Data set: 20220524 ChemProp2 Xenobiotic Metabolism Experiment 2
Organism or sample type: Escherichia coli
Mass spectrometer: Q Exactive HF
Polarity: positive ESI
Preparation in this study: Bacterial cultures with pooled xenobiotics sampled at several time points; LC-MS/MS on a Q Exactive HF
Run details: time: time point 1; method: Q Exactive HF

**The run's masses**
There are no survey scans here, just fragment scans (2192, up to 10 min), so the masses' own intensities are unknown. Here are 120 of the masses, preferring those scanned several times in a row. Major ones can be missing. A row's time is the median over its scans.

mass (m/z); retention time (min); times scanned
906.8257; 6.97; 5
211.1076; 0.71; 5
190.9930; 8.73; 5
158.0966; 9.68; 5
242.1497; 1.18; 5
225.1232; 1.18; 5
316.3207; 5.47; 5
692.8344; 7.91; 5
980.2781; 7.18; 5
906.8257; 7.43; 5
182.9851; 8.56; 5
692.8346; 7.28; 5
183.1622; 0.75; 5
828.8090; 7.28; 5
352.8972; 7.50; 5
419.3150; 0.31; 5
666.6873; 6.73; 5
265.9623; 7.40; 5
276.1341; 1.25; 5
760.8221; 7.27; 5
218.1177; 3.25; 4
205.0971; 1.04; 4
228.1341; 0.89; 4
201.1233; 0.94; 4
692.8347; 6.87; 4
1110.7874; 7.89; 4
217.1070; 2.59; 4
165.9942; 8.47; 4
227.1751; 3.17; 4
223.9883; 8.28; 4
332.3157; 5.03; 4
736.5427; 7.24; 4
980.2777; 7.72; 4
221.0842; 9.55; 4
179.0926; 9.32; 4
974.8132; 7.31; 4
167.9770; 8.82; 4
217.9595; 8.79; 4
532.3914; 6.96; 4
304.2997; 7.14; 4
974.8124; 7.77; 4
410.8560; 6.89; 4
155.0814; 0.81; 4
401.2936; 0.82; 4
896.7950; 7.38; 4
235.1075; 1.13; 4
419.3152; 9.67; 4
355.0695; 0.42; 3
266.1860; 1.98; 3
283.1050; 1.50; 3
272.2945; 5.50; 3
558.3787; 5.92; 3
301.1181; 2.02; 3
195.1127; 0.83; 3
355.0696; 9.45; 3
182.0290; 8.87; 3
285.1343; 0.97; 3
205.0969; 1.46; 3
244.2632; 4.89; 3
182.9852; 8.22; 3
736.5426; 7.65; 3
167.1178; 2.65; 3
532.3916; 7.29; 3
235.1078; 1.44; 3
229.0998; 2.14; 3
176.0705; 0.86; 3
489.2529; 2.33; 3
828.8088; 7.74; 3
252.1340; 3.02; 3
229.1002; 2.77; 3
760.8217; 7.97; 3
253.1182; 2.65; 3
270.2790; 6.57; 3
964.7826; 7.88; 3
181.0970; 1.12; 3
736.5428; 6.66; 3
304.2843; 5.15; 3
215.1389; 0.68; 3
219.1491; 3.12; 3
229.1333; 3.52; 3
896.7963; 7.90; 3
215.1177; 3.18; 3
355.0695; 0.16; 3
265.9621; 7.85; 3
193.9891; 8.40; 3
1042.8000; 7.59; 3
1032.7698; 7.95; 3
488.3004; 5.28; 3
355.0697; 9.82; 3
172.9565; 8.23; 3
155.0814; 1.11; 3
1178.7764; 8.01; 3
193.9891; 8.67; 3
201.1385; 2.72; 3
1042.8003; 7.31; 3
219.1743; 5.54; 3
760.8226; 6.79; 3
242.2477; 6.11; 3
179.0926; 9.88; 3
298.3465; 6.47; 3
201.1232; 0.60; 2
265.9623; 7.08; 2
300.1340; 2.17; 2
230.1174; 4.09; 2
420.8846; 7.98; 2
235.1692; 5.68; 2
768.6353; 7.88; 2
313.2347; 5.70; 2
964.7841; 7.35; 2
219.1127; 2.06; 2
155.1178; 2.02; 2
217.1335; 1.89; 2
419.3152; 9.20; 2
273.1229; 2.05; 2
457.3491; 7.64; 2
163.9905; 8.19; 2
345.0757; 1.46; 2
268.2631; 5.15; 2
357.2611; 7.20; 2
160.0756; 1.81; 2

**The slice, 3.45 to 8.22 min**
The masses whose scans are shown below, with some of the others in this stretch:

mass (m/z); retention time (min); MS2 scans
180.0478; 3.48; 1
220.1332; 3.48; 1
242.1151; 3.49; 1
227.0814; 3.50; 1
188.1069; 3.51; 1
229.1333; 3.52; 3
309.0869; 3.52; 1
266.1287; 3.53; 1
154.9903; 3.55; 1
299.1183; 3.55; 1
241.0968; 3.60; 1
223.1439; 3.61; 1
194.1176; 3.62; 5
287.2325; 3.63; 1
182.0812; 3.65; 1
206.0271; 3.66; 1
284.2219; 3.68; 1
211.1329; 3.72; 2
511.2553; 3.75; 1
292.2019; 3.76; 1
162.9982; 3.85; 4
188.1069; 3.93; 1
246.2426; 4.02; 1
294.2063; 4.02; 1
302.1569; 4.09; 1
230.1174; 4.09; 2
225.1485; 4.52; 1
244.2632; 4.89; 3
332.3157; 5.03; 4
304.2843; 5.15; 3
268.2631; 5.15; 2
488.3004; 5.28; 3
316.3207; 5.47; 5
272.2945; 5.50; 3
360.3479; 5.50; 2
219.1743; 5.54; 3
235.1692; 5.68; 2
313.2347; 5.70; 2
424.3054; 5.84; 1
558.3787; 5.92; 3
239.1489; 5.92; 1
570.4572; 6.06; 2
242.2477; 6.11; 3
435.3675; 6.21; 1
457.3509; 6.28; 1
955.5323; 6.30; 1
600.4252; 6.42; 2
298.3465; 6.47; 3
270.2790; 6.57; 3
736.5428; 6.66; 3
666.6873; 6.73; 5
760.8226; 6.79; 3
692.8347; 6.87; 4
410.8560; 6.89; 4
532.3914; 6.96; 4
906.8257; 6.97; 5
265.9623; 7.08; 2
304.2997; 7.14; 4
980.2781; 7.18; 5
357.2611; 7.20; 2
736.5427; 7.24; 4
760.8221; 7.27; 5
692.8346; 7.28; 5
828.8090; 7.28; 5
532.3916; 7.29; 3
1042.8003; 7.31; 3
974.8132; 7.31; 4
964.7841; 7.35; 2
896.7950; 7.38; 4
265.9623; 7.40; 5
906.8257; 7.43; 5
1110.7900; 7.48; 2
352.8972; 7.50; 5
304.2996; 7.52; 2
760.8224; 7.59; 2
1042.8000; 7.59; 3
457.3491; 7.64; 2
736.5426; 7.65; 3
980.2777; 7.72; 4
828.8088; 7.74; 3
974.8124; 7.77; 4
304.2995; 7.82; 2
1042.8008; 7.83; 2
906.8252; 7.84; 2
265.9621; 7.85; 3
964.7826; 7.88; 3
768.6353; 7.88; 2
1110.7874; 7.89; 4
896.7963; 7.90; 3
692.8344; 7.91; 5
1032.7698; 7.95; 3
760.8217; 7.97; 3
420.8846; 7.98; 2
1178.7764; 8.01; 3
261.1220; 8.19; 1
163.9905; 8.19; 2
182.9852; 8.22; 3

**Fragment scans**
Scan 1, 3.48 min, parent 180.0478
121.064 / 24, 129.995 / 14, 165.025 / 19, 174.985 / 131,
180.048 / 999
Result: The ion is C9H10NOS+. This scan alone may not settle the call.

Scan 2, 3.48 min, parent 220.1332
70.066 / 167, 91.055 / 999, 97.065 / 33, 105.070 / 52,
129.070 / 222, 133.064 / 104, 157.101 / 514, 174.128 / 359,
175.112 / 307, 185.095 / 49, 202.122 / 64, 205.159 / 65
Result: Ion C13H18NO2+, likely [M+H]+ of C13H17NO2; structure open. (p = 0.91).
Peak formulas, by exact mass: 70.066 C4H8N+; 91.055 C7H7+; 105.070 C8H9+; 129.070 C10H9+; 133.064 C9H9O+; 157.101 C12H13+; 174.128 C12H16N+; 175.112 C12H15O+; 185.095 C13H13O+; 202.122 C13H16NO+

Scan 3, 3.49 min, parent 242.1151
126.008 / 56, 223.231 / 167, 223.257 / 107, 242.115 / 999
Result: Appears at about the same time as scan 2, and together they fit one molecule, C13H17NO2, as [M+H]+ there and [M+Na]+ here. That would make the ion C13H17NNaO2+.

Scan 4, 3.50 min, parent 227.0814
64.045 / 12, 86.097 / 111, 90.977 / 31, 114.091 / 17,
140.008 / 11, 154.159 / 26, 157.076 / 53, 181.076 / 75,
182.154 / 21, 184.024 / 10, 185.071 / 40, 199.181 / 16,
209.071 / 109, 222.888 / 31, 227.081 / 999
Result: Ion formula probably C13H11N2O2+. (p = 0.57).
Candidates for C13H10N2O2 [M+H]+, with the chance of each: Sphecoline G, CC(=O)c1nc(O)cc2c1[nH]c1ccccc12 (6%); 9-aminoacridine-2,4-diol, Nc1c2ccccc2nc2c(O)cc(O)cc12 (4%); other (90%)
Peak formulas, by exact mass: 157.076 C10H9N2+; 181.076 C12H9N2+; 185.071 C11H9N2O+; 209.071 C13H9N2O+; 227.081 C13H11N2O2+ precursor

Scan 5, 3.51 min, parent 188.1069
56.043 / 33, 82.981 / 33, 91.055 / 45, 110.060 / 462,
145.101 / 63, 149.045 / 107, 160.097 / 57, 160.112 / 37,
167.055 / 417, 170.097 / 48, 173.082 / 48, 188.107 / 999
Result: The ion is C12H14NO+. This scan alone may not settle the call.

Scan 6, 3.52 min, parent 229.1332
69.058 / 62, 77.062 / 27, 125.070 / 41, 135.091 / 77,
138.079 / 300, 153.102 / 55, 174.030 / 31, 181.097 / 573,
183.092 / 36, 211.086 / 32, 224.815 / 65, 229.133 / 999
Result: The ion is C14H17N2O+. This scan alone may not settle the call.

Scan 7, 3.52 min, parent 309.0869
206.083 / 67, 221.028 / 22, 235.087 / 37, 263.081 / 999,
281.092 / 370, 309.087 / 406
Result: [M+H]+ of C17H12N2O4, probably Flazin, O=C(O)c1cc2c([nH]c3ccccc32)c(-c2ccc(CO)o2)n1. (p = 0.76).
Candidates for C17H12N2O4 [M+H]+, with the chance of each: Flazin, O=C(O)c1cc2c([nH]c3ccccc32)c(-c2ccc(CO)o2)n1 (76%); other (24%)
Peak formulas, by exact mass: 263.081 C16H11N2O2+; 281.092 C16H13N2O3+; 309.087 C17H13N2O4+ precursor

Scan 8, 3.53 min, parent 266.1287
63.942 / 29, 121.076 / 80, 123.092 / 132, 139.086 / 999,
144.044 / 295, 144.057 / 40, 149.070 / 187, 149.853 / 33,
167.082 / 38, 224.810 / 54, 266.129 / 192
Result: Ion C16H16N3O+, likely [M+H]+ of C16H15N3O; structure open. (p = 0.97). Likely class: Indoles and derivatives.
Peak formulas, by exact mass: 121.076 C7H9N2+; 123.092 C7H11N2+; 139.086 C7H11N2O+; 144.044 C9H6NO+; 144.057 C8H6N3+; 149.070 C8H9N2O+; 266.129 C16H16N3O+ precursor

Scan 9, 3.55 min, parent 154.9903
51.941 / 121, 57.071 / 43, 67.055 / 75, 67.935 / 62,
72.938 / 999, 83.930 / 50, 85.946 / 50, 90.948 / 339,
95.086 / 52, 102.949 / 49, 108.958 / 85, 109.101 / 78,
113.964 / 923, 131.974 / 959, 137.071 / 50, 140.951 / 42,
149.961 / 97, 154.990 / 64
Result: Likely inorganic or metal-containing ion. (p = 0.80)

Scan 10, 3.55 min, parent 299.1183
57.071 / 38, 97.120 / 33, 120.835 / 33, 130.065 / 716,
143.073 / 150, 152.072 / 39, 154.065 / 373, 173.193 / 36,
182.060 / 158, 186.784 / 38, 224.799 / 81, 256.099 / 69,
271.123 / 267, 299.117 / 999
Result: Ion formula probably C20H15N2O+. (p = 0.75).
Peak formulas, by exact mass: 130.065 C9H8N+; 143.073 C10H9N+•; 154.065 C11H8N+; 182.060 C12H8NO+; 271.123 C19H15N2+; 299.117 C20H15N2O+ precursor

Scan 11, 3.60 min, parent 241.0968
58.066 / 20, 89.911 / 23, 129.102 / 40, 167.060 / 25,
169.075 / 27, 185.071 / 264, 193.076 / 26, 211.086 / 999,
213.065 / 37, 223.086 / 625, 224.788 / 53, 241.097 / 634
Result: Ion C14H13N2O2+, likely [M+H]+ of C14H12N2O2; structure open. (p = 1.00).
Candidates for C14H12N2O2 [M+H]+, with the chance of each: 3-hydroxy-1-(9H-pyrido[3,4-b]indol-1-yl)propan-1-one, O=C(CCO)c1nccc2c1[nH]c1ccccc12 (in silico) (21%); other (79%)
Peak formulas, by exact mass: 185.071 C11H9N2O+; 211.086 C13H11N2O+; 223.086 C14H11N2O+; 241.097 C14H13N2O2+ precursor

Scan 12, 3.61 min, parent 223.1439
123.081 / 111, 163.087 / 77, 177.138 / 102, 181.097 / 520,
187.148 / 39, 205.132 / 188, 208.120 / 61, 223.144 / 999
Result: The ion is C12H19N2O2+. (p = 0.99).
Peak formulas, by exact mass: 123.081 C8H11O+; 163.087 C9H11N2O+; 177.138 C11H17N2+; 181.097 C9H13N2O2+; 223.144 C12H19N2O2+ precursor

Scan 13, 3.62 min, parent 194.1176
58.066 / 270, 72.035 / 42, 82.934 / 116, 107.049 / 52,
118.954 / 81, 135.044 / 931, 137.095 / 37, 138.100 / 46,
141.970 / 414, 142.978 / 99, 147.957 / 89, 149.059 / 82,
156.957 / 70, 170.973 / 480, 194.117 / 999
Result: The ion is C11H16NO2+. This scan alone may not settle the call. (p = 0.98).
Peak formulas, by exact mass: 58.066 C3H8N+; 107.049 C7H7O+; 135.044 C8H7O2+; 137.095 C9H13O+; 149.059 C9H9O2+; 194.117 C11H16NO2+ precursor

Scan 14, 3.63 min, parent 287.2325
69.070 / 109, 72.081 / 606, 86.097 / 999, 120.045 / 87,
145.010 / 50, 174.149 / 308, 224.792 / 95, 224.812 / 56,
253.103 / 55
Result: Ion C15H31N2O3+, likely [M+H]+ of C15H30N2O3; structure open. (p = 0.96). Likely class: Carboxylic acids and derivatives.
Peak formulas, by exact mass: 69.070 C5H9+; 72.081 C4H10N+; 86.097 C5H12N+; 120.045 C7H6NO+; 174.149 C9H20NO2+

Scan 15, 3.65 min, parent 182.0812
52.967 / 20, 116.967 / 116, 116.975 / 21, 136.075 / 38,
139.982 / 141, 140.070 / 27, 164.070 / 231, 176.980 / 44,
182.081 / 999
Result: Ion formula probably C9H12NO3+.

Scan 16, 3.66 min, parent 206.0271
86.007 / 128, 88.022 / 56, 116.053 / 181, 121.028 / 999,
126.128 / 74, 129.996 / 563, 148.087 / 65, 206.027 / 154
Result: Ion C10H8NO2S+, likely [M+H]+ of C10H7NO2S; structure open. (p = 0.98). Likely class: Organooxygen compounds.
Candidates for C10H7NO2S [M+H]+, with the chance of each: (4-hydroxyphenyl)-(1,3-thiazol-2-yl)methanone, O=C(c1ccc(O)cc1)c1nccs1 (44%); (2-hydroxyphenyl)-(1,3-thiazol-2-yl)methanone, O=C(c1nccs1)c1ccccc1O (32%); other (24%)
Peak formulas, by exact mass: 86.007 C3H4NS+; 121.028 C7H5O2+; 129.996 C4H4NO2S+; 206.027 C10H8NO2S+ precursor

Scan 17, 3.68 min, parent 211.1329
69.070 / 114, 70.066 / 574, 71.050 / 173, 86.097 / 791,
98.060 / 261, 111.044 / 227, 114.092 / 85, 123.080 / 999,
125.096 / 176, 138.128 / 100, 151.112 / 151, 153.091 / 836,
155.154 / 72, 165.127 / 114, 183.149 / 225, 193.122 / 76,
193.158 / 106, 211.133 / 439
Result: Neutral losses: CH2O2 to 165.127, C2H4O2 to 151.112. By mass alone: 165.127 C11H17O+, 151.112 C10H15O+, 138.128 C9H16N+, 125.096 C8H13O+, 123.080 C8H11O+, 111.044 C6H7O2+, 86.097 C5H12N+, 71.050 C4H7O+, 69.070 C5H9+.

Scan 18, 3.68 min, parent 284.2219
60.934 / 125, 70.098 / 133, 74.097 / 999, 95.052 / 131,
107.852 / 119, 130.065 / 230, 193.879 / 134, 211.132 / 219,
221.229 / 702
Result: Ion formula probably C16H30NO3+. This scan alone may not settle the call. (p = 0.70).
Peak formulas, by exact mass: 74.097 C4H12N+; 130.065 C9H8N+; 211.132 C12H19O3+

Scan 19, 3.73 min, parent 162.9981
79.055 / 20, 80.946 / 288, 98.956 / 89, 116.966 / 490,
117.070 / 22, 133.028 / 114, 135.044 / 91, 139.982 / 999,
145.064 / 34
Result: Likely inorganic or metal-containing ion. This scan alone may not settle the call. (p = 0.78)

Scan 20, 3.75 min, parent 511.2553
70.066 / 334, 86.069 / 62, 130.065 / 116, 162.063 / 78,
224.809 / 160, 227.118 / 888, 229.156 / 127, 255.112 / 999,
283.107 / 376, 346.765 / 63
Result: Ion C27H35N4O6+, likely [M+H]+ of C27H34N4O6; structure open. (p = 0.94).
Peak formulas, by exact mass: 70.066 C4H8N+; 130.065 C9H8N+; 227.118 C14H15N2O+; 229.156 C11H21N2O3+; 255.112 C15H15N2O2+

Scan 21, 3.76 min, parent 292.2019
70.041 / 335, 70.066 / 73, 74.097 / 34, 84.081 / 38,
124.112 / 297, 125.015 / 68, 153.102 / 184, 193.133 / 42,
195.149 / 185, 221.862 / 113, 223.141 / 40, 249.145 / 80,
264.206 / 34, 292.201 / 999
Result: By mass alone: 153.102 C8H13N2O+, 124.112 C8H14N+, 84.081 C5H10N+, 70.066 C4H8N+.

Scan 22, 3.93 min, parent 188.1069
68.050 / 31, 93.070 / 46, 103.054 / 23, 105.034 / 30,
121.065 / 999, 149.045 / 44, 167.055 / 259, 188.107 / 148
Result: The ion is C12H14NO+. (p = 0.92).
Peak formulas, by exact mass: 93.070 C7H9+; 121.065 C8H9O+; 188.107 C12H14NO+ precursor

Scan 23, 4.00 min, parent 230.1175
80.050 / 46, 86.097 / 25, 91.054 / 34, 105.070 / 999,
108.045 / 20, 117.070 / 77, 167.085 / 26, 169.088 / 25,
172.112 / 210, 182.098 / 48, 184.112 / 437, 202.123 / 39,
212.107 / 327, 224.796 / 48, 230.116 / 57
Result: Ion C14H16NO2+, likely [M+H]+ of C14H15NO2; structure open. (p = 0.99).
Peak formulas, by exact mass: 80.050 C5H6N+; 105.070 C8H9+; 117.070 C9H9+; 172.112 C12H14N+; 184.112 C13H14N+; 212.107 C14H14NO+; 230.116 C14H16NO2+ precursor

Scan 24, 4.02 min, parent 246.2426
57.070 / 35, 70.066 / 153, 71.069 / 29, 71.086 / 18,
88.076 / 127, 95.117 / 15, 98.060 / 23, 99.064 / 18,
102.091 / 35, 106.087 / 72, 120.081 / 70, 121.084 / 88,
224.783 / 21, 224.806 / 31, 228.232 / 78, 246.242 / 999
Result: The ion is C14H32NO2+. (p = 1.00).
Peak formulas, by exact mass: 57.070 C4H9+; 71.086 C5H11+; 228.232 C14H30NO+; 246.242 C14H32NO2+ precursor

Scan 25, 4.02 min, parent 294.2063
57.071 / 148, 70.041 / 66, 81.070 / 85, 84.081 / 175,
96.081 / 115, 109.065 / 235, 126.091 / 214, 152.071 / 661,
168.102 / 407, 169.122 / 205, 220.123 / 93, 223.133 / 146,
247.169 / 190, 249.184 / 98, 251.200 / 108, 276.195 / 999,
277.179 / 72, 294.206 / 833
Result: Ion C17H28NO3+, likely [M+H]+ of C17H27NO3; structure open. (p = 0.92). Likely class: Pyrans.
Peak formulas, by exact mass: 57.071 C4H9+; 81.070 C6H9+; 84.081 C5H10N+; 96.081 C6H10N+; 109.065 C7H9O+; 126.091 C7H12NO+; 152.071 C8H10NO2+; 168.102 C9H14NO2+; 169.122 C10H17O2+; 223.133 C13H19O3+; 247.169 C16H23O2+; 249.184 C16H25O2+; 251.200 C16H27O2+; 276.195 C17H26NO2+; 294.206 C17H28NO3+ precursor

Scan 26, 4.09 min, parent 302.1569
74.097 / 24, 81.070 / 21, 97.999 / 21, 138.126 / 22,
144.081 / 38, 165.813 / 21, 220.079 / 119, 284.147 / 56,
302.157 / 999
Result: Neutral losses: H2O to 284.147. By mass alone: 144.081 C10H10N+, 81.070 C6H9+.

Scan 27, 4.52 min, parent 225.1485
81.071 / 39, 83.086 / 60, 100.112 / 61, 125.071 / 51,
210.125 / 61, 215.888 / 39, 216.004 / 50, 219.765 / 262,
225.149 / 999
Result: The ion is C13H21O3+. This ion alone may not settle the call.

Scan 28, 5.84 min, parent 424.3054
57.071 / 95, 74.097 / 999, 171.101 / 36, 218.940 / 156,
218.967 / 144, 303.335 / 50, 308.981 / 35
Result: Ion formula probably C24H42NO5+. (p = 0.72).
Peak formulas, by exact mass: 57.071 C4H9+; 74.097 C4H12N+

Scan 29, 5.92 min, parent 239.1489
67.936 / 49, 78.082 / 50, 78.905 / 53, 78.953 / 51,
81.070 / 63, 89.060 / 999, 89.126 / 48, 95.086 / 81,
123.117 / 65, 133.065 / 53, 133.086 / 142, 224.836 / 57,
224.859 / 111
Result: Ion formula probably C10H23O6+. Possibly formed in the source. (p = 0.84).
Peak formulas, by exact mass: 81.070 C6H9+; 89.060 C4H9O2+; 95.086 C7H11+; 123.117 C9H15+; 133.086 C6H13O3+

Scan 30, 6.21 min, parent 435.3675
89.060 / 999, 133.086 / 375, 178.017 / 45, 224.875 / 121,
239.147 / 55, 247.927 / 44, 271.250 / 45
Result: [M+H]+ of C24H50O6; a weak lead is CCCCCCCCCCCCCCOCCOCCOCCOCCOCCO or something close to it. (p = 0.51) Likely class: Organooxygen compounds.

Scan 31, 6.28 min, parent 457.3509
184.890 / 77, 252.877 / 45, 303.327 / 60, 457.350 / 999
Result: Appears at about the same time as scan 30, and together they fit one molecule, C24H50O6, as [M+H]+ there and [M+Na]+ here. That would make the ion C24H50NaO6+.

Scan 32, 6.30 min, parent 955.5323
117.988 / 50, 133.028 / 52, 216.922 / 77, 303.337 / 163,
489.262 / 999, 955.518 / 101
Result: Ion formula probably C58H76NaO10+. This ion alone may not settle the call. (p = 0.67).
Peak formulas, by exact mass: 133.028 C8H5O2+; 489.262 C29H38NaO5+

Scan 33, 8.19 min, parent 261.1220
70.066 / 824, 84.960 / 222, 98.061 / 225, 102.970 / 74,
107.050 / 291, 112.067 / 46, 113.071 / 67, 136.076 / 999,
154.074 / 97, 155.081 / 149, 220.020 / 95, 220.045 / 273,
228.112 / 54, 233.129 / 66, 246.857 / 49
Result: By mass alone: 155.081 C7H11N2O2+, 136.076 C8H10NO+, 113.071 C5H9N2O+, 107.050 C7H7O+, 70.066 C4H8N+.

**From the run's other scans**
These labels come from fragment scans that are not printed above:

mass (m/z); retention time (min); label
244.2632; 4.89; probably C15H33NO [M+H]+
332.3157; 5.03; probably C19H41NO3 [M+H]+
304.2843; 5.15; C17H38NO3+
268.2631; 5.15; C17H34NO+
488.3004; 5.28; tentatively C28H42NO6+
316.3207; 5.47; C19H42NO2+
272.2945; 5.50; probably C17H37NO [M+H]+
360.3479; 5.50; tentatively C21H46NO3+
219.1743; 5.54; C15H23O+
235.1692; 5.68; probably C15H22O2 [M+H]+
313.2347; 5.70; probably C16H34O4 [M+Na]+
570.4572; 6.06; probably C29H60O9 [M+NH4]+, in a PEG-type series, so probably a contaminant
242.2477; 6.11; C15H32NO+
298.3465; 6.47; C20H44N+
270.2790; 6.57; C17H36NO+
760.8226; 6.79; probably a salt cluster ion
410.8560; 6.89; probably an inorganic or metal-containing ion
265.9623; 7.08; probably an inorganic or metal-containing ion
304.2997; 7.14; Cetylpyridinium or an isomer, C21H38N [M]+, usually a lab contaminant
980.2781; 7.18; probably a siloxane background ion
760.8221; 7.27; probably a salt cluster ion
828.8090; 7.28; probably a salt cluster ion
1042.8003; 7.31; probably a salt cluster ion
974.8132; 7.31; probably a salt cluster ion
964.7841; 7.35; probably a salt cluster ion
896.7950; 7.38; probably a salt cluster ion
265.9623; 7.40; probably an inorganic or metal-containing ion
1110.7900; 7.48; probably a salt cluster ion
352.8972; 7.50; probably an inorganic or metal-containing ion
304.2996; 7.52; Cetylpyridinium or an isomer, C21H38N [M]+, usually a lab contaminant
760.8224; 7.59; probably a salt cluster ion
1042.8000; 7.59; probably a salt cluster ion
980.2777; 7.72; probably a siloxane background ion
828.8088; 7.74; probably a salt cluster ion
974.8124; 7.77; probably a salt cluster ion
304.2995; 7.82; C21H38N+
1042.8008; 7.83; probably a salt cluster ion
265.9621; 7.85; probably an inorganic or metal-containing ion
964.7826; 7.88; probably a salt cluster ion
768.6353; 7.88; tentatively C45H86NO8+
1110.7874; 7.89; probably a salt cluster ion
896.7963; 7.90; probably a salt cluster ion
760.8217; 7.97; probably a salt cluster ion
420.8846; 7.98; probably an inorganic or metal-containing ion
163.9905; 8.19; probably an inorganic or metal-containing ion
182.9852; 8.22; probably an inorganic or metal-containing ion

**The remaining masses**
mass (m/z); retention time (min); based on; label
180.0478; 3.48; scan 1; probably C9H10NOS+
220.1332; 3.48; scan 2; probably C13H17NO2 [M+H]+
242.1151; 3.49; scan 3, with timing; probably [M+Na]+ of the molecule that gives 220.1332 (C13H17NO2)
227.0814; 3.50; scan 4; tentatively C13H11N2O2+
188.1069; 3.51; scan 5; probably C12H14NO+
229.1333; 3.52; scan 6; probably C14H17N2O+
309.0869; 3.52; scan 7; likely Flazin, C17H12N2O4 [M+H]+
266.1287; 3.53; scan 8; probably C16H15N3O [M+H]+
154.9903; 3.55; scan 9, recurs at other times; probably an inorganic or metal-containing ion (perhaps background, or a peak's tail)
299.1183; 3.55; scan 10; tentatively C20H15N2O+
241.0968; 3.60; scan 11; probably C14H12N2O2 [M+H]+
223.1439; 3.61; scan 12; C12H19N2O2+
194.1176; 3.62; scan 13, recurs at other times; probably C11H16NO2+ (perhaps background, or a peak's tail)
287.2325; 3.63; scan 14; probably C15H30N2O3 [M+H]+
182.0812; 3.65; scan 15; tentatively C9H12NO3+
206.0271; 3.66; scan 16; probably C10H7NO2S [M+H]+
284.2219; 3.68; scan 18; tentatively C16H30NO3+
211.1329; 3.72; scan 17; unknown
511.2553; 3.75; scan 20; probably C27H34N4O6 [M+H]+
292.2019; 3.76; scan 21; unknown
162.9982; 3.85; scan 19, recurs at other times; probably an inorganic or metal-containing ion (perhaps background, or a peak's tail)
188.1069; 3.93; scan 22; C12H14NO+
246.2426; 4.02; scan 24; C14H32NO2+
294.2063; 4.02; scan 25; probably C17H27NO3 [M+H]+
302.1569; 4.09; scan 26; unknown
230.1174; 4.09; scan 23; probably C14H15NO2 [M+H]+
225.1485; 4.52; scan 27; probably C13H21O3+
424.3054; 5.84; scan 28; tentatively C24H42NO5+
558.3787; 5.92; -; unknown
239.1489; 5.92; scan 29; tentatively C10H23O6+
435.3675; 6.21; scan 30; tentatively CCCCCCCCCCCCCCOCCOCCOCCOCCOCCO or an isomer, C24H50O6 [M+H]+, usually a lab contaminant
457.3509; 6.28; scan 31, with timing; probably [M+Na]+ of the molecule that gives 435.3675 (tentatively CCCCCCCCCCCCCCOCCOCCOCCOCCOCCO or an isomer), usually a lab contaminant
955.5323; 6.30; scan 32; tentatively C58H76NaO10+
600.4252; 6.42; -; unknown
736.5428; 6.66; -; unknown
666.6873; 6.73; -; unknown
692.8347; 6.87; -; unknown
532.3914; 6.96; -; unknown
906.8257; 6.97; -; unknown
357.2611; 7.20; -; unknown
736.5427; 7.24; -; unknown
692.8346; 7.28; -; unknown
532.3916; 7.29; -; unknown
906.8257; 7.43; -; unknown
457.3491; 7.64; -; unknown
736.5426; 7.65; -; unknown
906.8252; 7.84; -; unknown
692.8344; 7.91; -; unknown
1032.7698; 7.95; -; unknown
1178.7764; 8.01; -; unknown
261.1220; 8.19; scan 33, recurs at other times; unknown (perhaps background, or a peak's tail)

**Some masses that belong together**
- At 3.48 min, 2 masses probably come from one molecule, C13H17NO2: 220.1332 [M+H]+ and 242.1151 [M+Na]+.
- At 6.21 min, 2 masses probably come from one molecule, tentatively CCCCCCCCCCCCCCOCCOCCOCCOCCOCCO or an isomer (C24H50O6), usually a lab contaminant: 435.3675 [M+H]+ and 457.3509 [M+Na]+.